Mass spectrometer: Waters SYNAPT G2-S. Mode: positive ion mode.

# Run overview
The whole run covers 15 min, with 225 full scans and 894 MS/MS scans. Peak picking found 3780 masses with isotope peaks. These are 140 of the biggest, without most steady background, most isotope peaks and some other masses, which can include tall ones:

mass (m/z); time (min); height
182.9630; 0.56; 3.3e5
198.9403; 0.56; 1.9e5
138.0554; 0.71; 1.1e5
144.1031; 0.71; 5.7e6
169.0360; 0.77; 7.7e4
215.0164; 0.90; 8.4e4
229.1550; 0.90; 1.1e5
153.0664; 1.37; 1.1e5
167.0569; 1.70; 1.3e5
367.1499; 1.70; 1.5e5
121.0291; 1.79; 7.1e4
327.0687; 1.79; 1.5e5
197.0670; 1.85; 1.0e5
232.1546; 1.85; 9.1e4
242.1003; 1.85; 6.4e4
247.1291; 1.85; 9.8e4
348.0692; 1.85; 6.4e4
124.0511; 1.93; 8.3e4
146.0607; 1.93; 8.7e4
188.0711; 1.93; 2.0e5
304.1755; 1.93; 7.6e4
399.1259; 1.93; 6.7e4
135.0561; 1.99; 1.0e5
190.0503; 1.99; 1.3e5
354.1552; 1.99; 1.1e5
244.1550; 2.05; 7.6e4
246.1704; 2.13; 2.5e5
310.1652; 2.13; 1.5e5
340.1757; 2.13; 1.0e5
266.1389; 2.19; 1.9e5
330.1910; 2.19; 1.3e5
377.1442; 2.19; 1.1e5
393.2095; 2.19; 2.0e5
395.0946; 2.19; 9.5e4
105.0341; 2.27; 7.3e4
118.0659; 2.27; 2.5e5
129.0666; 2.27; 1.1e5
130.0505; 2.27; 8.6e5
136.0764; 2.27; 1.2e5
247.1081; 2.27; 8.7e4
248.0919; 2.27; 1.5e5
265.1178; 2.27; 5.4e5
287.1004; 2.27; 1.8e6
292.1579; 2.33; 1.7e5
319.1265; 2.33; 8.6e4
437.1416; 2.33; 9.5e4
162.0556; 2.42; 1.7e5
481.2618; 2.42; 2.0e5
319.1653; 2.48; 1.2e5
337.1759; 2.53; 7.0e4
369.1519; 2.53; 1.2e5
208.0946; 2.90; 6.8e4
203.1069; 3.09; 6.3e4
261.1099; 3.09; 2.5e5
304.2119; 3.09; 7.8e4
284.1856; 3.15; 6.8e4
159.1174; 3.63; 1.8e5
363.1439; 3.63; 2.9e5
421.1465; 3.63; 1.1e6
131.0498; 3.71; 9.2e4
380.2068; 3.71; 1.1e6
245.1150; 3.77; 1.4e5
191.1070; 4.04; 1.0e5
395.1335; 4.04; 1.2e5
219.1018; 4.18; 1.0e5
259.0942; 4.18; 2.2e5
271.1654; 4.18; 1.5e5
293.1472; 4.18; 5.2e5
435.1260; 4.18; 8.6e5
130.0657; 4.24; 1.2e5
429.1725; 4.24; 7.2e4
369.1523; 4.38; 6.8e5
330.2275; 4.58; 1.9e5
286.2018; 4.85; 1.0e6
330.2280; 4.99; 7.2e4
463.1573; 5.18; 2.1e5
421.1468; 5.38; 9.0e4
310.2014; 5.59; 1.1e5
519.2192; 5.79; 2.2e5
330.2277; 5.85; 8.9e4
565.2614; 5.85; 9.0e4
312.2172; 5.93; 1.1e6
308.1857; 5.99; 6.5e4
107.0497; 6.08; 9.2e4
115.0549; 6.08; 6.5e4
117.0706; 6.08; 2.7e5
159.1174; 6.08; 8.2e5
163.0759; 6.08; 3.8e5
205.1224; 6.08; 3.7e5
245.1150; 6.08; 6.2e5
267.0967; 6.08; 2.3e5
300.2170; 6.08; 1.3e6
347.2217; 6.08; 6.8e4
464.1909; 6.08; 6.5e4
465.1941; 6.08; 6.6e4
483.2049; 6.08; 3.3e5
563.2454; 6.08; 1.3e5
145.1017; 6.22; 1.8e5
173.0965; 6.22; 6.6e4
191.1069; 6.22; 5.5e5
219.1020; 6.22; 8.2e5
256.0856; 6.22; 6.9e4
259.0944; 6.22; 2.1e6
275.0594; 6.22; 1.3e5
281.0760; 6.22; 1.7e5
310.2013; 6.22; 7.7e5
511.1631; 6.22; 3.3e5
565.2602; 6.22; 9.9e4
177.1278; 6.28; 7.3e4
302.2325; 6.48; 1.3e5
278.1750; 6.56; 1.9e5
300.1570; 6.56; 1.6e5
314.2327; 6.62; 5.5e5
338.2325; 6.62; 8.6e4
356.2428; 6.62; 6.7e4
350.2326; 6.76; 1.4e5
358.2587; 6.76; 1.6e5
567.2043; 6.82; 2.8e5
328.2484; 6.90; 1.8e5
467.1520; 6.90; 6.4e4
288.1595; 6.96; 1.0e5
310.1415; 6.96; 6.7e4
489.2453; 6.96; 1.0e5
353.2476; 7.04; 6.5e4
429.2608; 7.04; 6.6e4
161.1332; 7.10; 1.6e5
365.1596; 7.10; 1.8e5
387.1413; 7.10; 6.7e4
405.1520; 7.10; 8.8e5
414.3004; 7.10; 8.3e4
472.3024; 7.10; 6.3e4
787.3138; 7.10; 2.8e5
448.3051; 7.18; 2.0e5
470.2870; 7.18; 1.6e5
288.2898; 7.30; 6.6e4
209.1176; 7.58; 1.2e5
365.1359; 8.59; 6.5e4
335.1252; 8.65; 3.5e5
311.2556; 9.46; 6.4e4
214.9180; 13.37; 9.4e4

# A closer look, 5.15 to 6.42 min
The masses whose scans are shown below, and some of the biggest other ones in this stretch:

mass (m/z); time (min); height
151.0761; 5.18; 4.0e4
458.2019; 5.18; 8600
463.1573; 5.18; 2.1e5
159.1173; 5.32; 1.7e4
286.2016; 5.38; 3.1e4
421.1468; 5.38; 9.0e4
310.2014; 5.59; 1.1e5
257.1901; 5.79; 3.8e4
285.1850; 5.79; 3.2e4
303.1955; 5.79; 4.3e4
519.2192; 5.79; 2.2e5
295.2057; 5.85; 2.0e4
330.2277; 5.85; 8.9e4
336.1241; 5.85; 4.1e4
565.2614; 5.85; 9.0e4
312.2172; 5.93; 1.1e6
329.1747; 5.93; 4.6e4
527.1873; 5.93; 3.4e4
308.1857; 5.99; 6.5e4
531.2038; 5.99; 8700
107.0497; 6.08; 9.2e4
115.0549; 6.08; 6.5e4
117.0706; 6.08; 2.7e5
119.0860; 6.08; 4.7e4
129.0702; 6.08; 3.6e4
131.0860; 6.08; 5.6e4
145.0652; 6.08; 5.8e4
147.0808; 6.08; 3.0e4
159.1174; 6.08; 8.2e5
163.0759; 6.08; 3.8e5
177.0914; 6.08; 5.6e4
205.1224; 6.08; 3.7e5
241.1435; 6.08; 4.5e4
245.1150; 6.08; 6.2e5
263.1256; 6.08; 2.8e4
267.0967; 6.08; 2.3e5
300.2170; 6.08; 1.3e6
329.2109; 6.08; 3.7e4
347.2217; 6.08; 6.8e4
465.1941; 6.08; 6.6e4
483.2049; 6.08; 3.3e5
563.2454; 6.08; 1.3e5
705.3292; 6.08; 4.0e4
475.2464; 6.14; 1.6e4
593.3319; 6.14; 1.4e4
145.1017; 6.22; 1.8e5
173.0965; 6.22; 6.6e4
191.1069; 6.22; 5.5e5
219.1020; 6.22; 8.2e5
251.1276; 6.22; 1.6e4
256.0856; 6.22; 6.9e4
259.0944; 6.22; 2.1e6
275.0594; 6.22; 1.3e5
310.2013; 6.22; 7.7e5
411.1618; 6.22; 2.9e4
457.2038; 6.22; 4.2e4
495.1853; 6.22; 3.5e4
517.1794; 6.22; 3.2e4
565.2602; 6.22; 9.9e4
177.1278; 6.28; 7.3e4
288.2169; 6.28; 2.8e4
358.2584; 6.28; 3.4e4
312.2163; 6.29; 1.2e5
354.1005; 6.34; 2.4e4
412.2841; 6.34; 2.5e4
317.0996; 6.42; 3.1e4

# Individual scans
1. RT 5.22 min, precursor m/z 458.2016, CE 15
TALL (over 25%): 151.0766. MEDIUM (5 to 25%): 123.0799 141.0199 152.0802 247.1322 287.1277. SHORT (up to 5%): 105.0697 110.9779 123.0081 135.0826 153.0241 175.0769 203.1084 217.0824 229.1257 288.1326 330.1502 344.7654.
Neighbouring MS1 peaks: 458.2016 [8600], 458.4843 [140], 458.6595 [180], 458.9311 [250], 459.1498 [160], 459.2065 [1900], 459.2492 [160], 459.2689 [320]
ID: Ion C21H32NO10+, likely [M+NH4]+ of C21H28O10; structure open. Estimated probability 0.93.
Peak assignments: 123.0799 = C8H11O+ | 151.0766 = C9H11O2+ | 175.0769 = C11H11O2+ | 203.1084 = C13H15O2+ | 247.1322 = C15H19O3+
Ranked candidates for C21H28O10 [M+NH4]+: 0.45 gamma-CEHC glucuronide, Cc1c(OC2OC(C(=O)O)C(O)C(O)C2O)cc2c(c1C)OC(C)(CCC(=O)O)CC2 | 0.55 not listed

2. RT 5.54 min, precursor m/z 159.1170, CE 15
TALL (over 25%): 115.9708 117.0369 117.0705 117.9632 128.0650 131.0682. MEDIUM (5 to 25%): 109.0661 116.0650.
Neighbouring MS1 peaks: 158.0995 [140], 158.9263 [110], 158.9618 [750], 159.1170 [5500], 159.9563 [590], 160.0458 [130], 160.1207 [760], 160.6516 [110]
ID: Composition C12H15+; not identified further. This scan alone may not settle the call. Much of the strong signal is not assigned to this ion.

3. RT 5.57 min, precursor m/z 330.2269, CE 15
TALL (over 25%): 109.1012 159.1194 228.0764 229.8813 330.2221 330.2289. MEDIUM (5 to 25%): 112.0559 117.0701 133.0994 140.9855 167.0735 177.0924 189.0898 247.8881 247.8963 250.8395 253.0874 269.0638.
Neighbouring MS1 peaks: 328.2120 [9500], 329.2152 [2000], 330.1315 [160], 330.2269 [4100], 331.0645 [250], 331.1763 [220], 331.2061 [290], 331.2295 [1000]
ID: Ion formula probably C17H32NO5+. This scan alone may not settle the call. Much of the strong signal is not assigned to this ion.

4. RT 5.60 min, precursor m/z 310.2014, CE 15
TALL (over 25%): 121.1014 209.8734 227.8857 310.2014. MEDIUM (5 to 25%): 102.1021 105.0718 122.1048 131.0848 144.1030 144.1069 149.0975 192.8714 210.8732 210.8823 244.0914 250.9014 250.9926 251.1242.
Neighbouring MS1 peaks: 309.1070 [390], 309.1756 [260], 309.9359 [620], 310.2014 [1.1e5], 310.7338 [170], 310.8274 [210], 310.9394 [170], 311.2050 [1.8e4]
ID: Ion formula probably C17H28NO4+. Much of the strong signal is not assigned to this ion.

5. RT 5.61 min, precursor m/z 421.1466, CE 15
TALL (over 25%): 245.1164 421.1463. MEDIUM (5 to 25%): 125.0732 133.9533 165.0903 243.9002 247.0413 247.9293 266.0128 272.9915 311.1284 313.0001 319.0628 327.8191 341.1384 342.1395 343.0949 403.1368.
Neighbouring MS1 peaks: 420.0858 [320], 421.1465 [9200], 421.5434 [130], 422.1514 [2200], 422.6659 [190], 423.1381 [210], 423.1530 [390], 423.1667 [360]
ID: Composition C19H26NaO9+; not identified further. This scan alone may not settle the call.

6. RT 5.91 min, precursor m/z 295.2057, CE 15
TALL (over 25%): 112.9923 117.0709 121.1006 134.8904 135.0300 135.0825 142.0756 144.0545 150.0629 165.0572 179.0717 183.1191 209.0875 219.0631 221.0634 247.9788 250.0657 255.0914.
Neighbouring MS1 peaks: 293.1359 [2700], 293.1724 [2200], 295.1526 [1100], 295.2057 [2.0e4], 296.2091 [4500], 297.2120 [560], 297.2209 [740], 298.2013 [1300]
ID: Ion formula probably C21H27O+. This ion alone may not settle the call. Much of the strong signal is not assigned to this ion.

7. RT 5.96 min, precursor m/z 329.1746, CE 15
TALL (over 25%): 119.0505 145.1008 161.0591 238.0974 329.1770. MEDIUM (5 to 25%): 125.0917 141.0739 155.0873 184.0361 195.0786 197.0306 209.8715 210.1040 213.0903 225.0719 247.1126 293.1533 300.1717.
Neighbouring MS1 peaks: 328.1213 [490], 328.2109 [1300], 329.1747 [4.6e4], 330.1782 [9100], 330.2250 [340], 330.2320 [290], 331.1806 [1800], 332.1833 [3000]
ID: Ion formula probably C20H25O4+. Much of the strong signal is not assigned to this ion.

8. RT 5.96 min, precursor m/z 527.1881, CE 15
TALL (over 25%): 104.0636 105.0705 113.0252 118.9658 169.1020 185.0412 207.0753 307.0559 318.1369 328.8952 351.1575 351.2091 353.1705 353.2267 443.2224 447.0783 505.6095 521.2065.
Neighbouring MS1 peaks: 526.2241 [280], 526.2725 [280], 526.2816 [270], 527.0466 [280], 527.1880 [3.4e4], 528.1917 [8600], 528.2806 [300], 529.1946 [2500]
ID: Ion formula probably C26H32NaO10+. This scan alone may not settle the call. Estimated probability 0.76.
Peak assignments: 105.0705 = C8H9+ | 169.1020 = C13H13+ | 185.0412 = C6H10NaO5+ | 307.0559 = C16H12NaO5+ | 351.1575 = C20H24NaO4+ (C6H8O6 lost) | 353.1705 = C20H26NaO4+ (C6H6O6 lost)

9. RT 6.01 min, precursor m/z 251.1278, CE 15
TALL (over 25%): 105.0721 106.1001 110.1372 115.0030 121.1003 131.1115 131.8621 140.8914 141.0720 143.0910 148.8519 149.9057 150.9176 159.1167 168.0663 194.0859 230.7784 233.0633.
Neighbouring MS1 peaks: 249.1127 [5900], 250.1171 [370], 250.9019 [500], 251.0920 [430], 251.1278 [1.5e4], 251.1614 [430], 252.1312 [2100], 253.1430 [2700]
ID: Ion formula probably C14H19O4+. Much of the strong signal is not assigned to this ion.

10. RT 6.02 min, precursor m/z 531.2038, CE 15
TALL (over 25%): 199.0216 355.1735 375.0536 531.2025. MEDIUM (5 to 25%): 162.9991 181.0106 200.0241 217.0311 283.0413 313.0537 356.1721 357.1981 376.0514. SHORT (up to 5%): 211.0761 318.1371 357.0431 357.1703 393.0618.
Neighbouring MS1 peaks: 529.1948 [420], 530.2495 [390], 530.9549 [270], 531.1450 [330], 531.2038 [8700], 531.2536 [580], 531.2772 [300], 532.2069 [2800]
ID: Ion C22H36NaO13+, likely [M+Na]+ of C22H36O13; structure open. Estimated probability 0.95.
Peak assignments: 162.9991 = C6H4NaO4+ | 181.0106 = C6H6NaO5+ | 199.0216 = C6H8NaO6+ | 211.0761 = C14H11O2+ | 217.0311 = C6H10NaO7+ | 313.0537 = C11H14NaO9+ | 355.1735 = C16H28NaO7+ (C6H8O6 lost) | 357.0431 = C12H14NaO11+ (C10H22O2 lost) | 375.0536 = C12H16NaO12+ (C10H20O lost) | 393.0618 = C12H18NaO13+ (C10H18 lost) | 531.2025 = C22H36NaO13+ precursor

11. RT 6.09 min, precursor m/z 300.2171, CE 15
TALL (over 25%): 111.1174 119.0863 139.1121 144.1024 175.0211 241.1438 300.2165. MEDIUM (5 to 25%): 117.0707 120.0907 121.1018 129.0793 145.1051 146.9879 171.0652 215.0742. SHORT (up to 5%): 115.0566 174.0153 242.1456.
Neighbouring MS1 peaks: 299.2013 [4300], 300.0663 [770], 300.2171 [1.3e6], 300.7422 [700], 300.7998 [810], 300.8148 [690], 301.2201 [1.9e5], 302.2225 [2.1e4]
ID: Ion C16H30NO4+, likely [M+H]+ of C16H29NO4; structure open. Estimated probability 0.79.
Peak assignments: 111.1174 = C8H15+ (C8H15NO4 lost) | 117.0707 = C9H9+ | 119.0863 = C9H11+ | 121.1018 = C9H13+ (C7H17NO4 lost) | 139.1121 = C9H15O+ (C7H15NO3 lost) | 144.1024 = C7H14NO2+ (C9H16O2 lost) | 171.0652 = C8H11O4+ (C8H19N lost) | 241.1438 = C13H21O4+ (C3H9N lost) | 300.2165 = C16H30NO4+ precursor

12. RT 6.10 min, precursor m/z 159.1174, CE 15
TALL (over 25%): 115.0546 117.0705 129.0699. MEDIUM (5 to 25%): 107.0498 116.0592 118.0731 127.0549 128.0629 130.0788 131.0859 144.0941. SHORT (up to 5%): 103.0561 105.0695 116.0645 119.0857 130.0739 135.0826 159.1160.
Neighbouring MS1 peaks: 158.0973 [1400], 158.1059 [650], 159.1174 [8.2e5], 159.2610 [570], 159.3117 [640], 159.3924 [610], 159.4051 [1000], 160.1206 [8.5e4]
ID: Composition C12H15+; not identified further. Estimated probability 1.00.
Peak assignments: 105.0695 = C8H9+ (C4H6 lost) | 115.0546 = C9H7+ (C3H8 lost) | 117.0705 = C9H9+ (C3H6 lost) | 129.0699 = C10H9+ (C2H6 lost) | 131.0859 = C10H11+ (C2H4 lost) | 159.1160 = C12H15+ precursor

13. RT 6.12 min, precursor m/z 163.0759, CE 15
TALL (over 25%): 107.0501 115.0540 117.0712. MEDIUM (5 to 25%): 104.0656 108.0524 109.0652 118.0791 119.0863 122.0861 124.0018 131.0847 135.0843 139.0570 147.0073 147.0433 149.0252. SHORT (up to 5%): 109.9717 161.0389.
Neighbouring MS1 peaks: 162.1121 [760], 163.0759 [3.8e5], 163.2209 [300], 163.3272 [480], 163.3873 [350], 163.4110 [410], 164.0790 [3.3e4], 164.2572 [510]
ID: Composition C10H11O2+; not identified further. Estimated probability 1.00.
Peak assignments: 107.0501 = C7H7O+ (C3H4O lost) | 109.0652 = C7H9O+ (C3H2O lost) | 115.0540 = C9H7+ (CH4O2 lost) | 117.0712 = C9H9+ (CH2O2 lost) | 119.0863 = C9H11+ (CO2 lost) | 147.0433 = C9H7O2+ (CH4 lost)

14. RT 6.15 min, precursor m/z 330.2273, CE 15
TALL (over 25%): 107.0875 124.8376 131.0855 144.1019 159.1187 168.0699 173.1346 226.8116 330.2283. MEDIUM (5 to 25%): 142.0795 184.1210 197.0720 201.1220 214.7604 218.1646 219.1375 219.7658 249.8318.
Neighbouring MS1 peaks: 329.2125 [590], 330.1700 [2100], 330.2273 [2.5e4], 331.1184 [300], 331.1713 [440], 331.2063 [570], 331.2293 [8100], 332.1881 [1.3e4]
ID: Ion formula probably C17H32NO5+. This scan alone may not settle the call. Much of the strong signal is not assigned to this ion.

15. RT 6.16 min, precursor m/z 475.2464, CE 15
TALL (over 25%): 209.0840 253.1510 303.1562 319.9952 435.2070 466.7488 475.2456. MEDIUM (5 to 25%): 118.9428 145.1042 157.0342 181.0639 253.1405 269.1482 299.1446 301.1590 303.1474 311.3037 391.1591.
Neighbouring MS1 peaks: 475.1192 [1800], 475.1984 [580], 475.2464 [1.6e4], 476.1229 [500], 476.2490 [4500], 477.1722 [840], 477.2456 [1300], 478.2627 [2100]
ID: Ion C22H39N2O7S+, likely [M+H]+ of C22H38N2O7S; structure open. This scan alone may not settle the call. Estimated probability 0.75.
Peak assignments: 145.1042 = C8H17S+ | 209.0840 = C8H17O4S+ | 253.1405 = C9H21N2O6+ | 269.1482 = C13H21N2O4+ | 301.1590 = C14H25N2O3S+ (C8H14O4 lost) | 303.1562 = C13H23N2O6+ (C9H16OS lost) | 311.3037 = C19H39N2O+ (C3O6S lost) | 475.2456 = C22H39N2O7S+ precursor
Ranked candidates for C22H38N2O7S [M+H]+: 0.12 CCCCCC=CC(CC(=O)OC(CC(=O)[O-])C[N+](C)(C)C)SCC(NC(C)=O)C(=O)O (in silico) | 0.88 not listed

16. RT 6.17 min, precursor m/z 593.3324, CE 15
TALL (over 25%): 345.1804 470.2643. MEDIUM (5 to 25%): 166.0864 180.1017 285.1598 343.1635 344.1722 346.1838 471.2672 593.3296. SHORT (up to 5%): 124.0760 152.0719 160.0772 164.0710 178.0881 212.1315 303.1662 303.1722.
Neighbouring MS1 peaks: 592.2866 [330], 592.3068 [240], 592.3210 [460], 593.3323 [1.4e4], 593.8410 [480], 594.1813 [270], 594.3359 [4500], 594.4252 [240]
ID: Ion C33H45N4O6+, likely [M+H]+ of C33H44N4O6; structure open. Estimated probability 0.98. Likely class: Tetrapyrroles and derivatives.
Peak assignments: 166.0864 = C9H12NO2+ | 180.1017 = C10H14NO2+ | 285.1598 = C17H21N2O2+ | 345.1804 = C19H25N2O4+ | 470.2643 = C26H36N3O5+ (C7H9NO lost) | 593.3296 = C33H45N4O6+ precursor
Ranked candidates for C33H44N4O6 [M+H]+: 0.49 Urobilinogen, CCC1=C(C)C(Cc2[nH]c(Cc3[nH]c(CC4NC(=O)C(C)=C4CC)c(C)c3CCC(=O)O)c(CCC(=O)O)c2C)NC1=O | 0.03 CCC1=C(C)C(Cc2[nH]c(Cc3[nH]c(CC4NC(=O)C(CC)=C4C)c(C)c3CCC(=O)O)c(CCC(=O)O)c2C)NC1=O | 0.03 CCC=C(C)C(Cc1[nH]c(C=C2N=C(CC3NC(=O)C(C)=C3CC)C(C)=C2CCC(=O)O)c(CCC(=O)O)c1C)NC=O | 0.45 not listed

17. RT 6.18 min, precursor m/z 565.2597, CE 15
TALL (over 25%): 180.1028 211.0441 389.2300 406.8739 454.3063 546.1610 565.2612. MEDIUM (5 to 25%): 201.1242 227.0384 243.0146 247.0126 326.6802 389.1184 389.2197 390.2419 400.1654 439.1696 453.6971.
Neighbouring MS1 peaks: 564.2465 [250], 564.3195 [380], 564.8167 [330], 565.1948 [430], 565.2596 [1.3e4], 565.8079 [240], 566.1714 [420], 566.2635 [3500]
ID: Mass differences fit C6H8O6 to 389.2300.

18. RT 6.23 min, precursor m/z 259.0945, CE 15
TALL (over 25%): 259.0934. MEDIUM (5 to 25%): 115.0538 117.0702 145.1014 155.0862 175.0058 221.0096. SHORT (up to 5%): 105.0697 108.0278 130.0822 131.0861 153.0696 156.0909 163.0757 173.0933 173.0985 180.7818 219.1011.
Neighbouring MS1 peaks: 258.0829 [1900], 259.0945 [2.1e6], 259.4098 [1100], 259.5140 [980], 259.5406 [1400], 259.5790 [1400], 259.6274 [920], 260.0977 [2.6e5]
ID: Composition C13H16NaO4+; not identified further. This ion alone may not settle the call. Estimated probability 0.94.
Peak assignments: 105.0697 = C8H9+ (C5H7NaO4 lost) | 115.0538 = C9H7+ (C4H9NaO4 lost) | 117.0702 = C9H9+ (C4H7NaO4 lost) | 131.0861 = C10H11+ (C3H5NaO4 lost) | 145.1014 = C11H13+ (C2H3NaO4 lost) | 153.0696 = C12H9+ | 155.0862 = C12H11+ | 163.0757 = C10H11O2+ (C3H5NaO2 lost) | 173.0933 = C10H14NaO+ (C3H2O3 lost) | 259.0934 = C13H16NaO4+ precursor

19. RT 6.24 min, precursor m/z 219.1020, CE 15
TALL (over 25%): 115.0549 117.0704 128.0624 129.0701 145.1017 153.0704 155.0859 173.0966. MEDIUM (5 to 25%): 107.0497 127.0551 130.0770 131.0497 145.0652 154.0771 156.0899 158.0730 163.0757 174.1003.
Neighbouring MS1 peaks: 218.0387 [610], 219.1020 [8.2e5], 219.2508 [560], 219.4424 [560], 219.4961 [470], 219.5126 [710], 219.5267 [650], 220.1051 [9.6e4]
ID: Appears at about the same time as scan 18, and the two masses fit one molecule, C13H16O4, as [M+Na]+ there and [M+H-H2O]+ here. That would make the ion C13H15O3+.
Peak assignments: 107.0497 = C7H7O+ (C6H8O2 lost) | 115.0549 = C9H7+ (C4H8O3 lost) | 117.0704 = C9H9+ (C4H6O3 lost) | 127.0551 = C10H7+ (C3H8O3 lost) | 129.0701 = C10H9+ (C3H6O3 lost) | 131.0497 = C9H7O+ (C4H8O2 lost) | 145.0652 = C10H9O+ (C3H6O2 lost) | 145.1017 = C11H13+ (C2H2O3 lost) | 153.0704 = C12H9+ | 155.0859 = C12H11+ (CH2O2 + H2O lost) | 163.0757 = C10H11O2+ (C3H4O lost) | 173.0966 = C12H13O+ (CH2O2 lost)

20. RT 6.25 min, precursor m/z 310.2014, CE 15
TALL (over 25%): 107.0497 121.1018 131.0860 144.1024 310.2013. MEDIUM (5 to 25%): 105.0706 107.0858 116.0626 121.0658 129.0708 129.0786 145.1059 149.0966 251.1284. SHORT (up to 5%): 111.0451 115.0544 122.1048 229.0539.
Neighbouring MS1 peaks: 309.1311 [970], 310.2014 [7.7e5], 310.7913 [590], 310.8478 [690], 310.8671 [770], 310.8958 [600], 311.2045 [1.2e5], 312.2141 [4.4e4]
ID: A weak lead: CAR 10:3, C17H27NO4, [M+H]+. Estimated probability 0.55.
Peak assignments: 105.0706 = C8H9+ | 107.0497 = C7H7O+ | 107.0858 = C8H11+ | 111.0451 = C6H7O2+ (C11H21NO2 lost) | 115.0544 = C9H7+ | 121.0658 = C8H9O+ (C9H19NO3 lost) | 121.1018 = C9H13+ (C8H15NO4 lost) | 129.0708 = C10H9+ | 131.0860 = C10H11+ (C7H17NO4 lost) | 144.1024 = C7H14NO2+ (C10H14O2 lost) | 149.0966 = C10H13O+ (C7H15NO3 lost) | 251.1284 = C14H19O4+ (C3H9N lost) | 310.2013 = C17H28NO4+ precursor

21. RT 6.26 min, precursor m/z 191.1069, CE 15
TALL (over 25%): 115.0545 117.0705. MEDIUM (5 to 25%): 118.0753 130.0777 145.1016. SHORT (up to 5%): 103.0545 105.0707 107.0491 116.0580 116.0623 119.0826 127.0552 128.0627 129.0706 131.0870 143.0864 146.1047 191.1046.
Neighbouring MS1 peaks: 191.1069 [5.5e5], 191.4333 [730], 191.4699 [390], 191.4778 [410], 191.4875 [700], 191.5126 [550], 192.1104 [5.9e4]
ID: Composition C12H15O2+; not identified further. Estimated probability 1.00.
Peak assignments: 115.0545 = C9H7+ (C3H8O2 lost) | 117.0705 = C9H9+ (C3H6O2 lost) | 129.0706 = C10H9+ (C2H6O2 lost) | 145.1016 = C11H13+ (CH2O2 lost) | 191.1046 = C12H15O2+ precursor

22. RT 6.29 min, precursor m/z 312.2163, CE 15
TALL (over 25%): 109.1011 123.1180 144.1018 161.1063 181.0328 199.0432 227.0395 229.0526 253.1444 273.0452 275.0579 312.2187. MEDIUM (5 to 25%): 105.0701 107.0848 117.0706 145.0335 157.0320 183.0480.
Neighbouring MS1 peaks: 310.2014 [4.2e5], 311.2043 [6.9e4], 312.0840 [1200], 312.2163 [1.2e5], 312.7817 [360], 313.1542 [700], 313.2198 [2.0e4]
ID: Ion formula probably C17H30NO4+. This scan alone may not settle the call. Much of the strong signal is not assigned to this ion.

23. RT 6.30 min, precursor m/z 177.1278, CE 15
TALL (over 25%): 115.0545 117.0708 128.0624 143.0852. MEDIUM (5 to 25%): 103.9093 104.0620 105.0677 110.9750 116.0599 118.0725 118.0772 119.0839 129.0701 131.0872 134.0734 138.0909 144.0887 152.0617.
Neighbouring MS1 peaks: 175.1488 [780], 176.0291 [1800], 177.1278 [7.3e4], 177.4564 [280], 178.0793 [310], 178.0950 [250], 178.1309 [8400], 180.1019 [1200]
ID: Composition C12H17O+; not identified further. Estimated probability 1.00.
Peak assignments: 115.0545 = C9H7+ | 117.0708 = C9H9+ (C3H8O lost) | 129.0701 = C10H9+ | 143.0852 = C11H11+

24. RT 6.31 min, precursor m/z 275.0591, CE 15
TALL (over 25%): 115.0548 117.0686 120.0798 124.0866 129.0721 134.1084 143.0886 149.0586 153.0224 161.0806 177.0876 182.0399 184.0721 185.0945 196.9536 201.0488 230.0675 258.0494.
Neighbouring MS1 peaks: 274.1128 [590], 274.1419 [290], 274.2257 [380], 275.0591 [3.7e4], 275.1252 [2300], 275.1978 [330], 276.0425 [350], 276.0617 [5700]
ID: Fragments with one fitting formula: 115.0548 C9H7+.

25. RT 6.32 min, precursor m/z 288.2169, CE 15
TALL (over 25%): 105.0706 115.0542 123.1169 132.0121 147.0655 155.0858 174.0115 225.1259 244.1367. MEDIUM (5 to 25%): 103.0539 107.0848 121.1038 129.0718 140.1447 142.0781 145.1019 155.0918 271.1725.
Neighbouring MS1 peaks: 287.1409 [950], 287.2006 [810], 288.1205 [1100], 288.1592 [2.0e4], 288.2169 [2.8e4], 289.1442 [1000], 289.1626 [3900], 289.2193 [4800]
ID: Ion formula probably C15H30NO4+. Much of the strong signal is not assigned to this ion.

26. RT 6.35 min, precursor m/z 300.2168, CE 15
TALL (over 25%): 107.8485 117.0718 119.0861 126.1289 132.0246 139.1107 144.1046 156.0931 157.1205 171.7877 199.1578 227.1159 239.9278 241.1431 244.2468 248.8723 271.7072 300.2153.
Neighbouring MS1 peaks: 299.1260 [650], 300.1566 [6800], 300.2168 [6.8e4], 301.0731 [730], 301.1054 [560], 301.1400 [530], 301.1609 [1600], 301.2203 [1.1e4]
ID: Ion formula probably C16H30NO4+. Much of the strong signal is not assigned to this ion.

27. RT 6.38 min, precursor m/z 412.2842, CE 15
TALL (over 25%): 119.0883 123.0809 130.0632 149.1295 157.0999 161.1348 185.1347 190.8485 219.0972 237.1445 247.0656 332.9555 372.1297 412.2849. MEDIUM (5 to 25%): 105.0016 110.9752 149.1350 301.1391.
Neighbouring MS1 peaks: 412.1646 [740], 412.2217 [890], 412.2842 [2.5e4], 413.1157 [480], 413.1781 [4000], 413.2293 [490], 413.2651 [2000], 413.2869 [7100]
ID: Ion formula probably C26H38NO3+. This scan alone may not settle the call. Much of the strong signal is not assigned to this ion.

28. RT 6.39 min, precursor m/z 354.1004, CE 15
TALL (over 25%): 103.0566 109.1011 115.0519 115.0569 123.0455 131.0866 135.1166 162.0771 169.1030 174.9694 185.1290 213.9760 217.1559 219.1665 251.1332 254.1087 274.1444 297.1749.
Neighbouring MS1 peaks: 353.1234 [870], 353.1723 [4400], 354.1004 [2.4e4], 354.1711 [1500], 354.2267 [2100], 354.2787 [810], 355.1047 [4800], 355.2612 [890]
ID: Composition C16H20NO6S+; not identified further. This scan alone may not settle the call.

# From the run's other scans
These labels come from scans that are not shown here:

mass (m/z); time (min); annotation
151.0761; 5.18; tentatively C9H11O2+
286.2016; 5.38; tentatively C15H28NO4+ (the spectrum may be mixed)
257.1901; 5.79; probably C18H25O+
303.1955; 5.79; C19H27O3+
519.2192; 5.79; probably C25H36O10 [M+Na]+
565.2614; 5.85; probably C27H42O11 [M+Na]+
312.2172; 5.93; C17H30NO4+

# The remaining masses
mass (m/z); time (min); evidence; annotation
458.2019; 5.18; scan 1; probably C21H28O10 [M+NH4]+
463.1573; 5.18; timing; probably [M+Na]+ of the molecule that gives 458.2019 (C21H28O10)
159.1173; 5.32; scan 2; probably C12H15+ (the spectrum may be mixed)
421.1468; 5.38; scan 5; probably C19H26NaO9+
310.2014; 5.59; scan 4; tentatively C17H28NO4+ (the spectrum may be mixed)
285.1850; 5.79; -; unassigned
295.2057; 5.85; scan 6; tentatively C21H27O+ (the spectrum may be mixed)
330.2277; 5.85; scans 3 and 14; tentatively C17H32NO5+ (the spectrum may be mixed)
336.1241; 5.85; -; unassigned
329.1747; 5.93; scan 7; tentatively C20H25O4+ (the spectrum may be mixed)
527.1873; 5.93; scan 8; tentatively C26H32NaO10+
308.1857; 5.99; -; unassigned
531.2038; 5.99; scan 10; probably C22H36O13 [M+Na]+
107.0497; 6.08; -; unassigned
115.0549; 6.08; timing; probably an in-source fragment of the molecule that gives 159.1174 (C12H15+)
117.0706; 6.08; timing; probably an in-source fragment of the molecule that gives 300.2170 (C16H29NO4)
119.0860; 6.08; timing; probably an in-source fragment of the molecule that gives 300.2170 (C16H29NO4)
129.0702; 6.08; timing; probably an in-source fragment of the molecule that gives 159.1174 (C12H15+)
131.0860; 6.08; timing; probably an in-source fragment of the molecule that gives 159.1174 (C12H15+)
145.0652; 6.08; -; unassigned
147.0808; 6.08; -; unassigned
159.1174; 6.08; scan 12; C12H15+
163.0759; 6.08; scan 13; C10H11O2+
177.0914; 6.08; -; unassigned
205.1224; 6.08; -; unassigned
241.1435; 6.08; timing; probably an in-source fragment of the molecule that gives 300.2170 (C16H29NO4)
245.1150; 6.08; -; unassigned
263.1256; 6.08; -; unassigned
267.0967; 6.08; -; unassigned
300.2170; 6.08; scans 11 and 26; probably C16H29NO4 [M+H]+
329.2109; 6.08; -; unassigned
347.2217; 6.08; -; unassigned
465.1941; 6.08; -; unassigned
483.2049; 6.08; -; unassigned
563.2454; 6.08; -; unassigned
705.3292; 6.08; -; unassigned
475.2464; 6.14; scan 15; probably C22H38N2O7S [M+H]+
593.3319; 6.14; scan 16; probably C33H44N4O6 [M+H]+
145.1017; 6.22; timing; probably an in-source fragment of the molecule that gives 259.0944 (C13H16NaO4+)
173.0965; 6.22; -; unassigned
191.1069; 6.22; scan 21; C12H15O2+
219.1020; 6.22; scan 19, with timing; C13H15O3+, probably an in-source fragment of the molecule that gives 259.0944 (C13H16NaO4+)
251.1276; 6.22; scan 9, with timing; C14H19O4+, probably an in-source fragment of the molecule that gives 310.2013 (tentatively CAR 10:3)
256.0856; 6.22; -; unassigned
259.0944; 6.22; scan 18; probably C13H16NaO4+
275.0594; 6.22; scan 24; unassigned
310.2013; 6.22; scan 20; tentatively CAR 10:3, C17H27NO4 [M+H]+
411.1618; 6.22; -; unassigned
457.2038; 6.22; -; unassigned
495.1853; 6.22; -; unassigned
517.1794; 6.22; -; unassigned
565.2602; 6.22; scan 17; unassigned
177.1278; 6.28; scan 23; C12H17O+
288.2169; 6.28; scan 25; tentatively C15H30NO4+ (the spectrum may be mixed)
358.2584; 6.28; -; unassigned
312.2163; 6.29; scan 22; tentatively C17H30NO4+ (the spectrum may be mixed)
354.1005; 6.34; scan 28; probably C16H20NO6S+
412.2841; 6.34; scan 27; tentatively C26H38NO3+ (the spectrum may be mixed)
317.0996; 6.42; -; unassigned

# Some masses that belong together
- At 5.18 min, 2 masses probably come from one molecule, C21H28O10: 458.2019 [M+NH4]+ and 463.1573 [M+Na]+.
- At 6.08 min, 4 masses probably come from one molecule, C16H29NO4: 300.2170 [M+H]+, 117.0706 fragment, 119.0860 fragment and 241.1435 fragment.
- At 6.22 min, 2 masses probably come from one molecule, tentatively CAR 10:3 (C17H27NO4): 310.2013 [M+H]+ and 251.1276 fragment.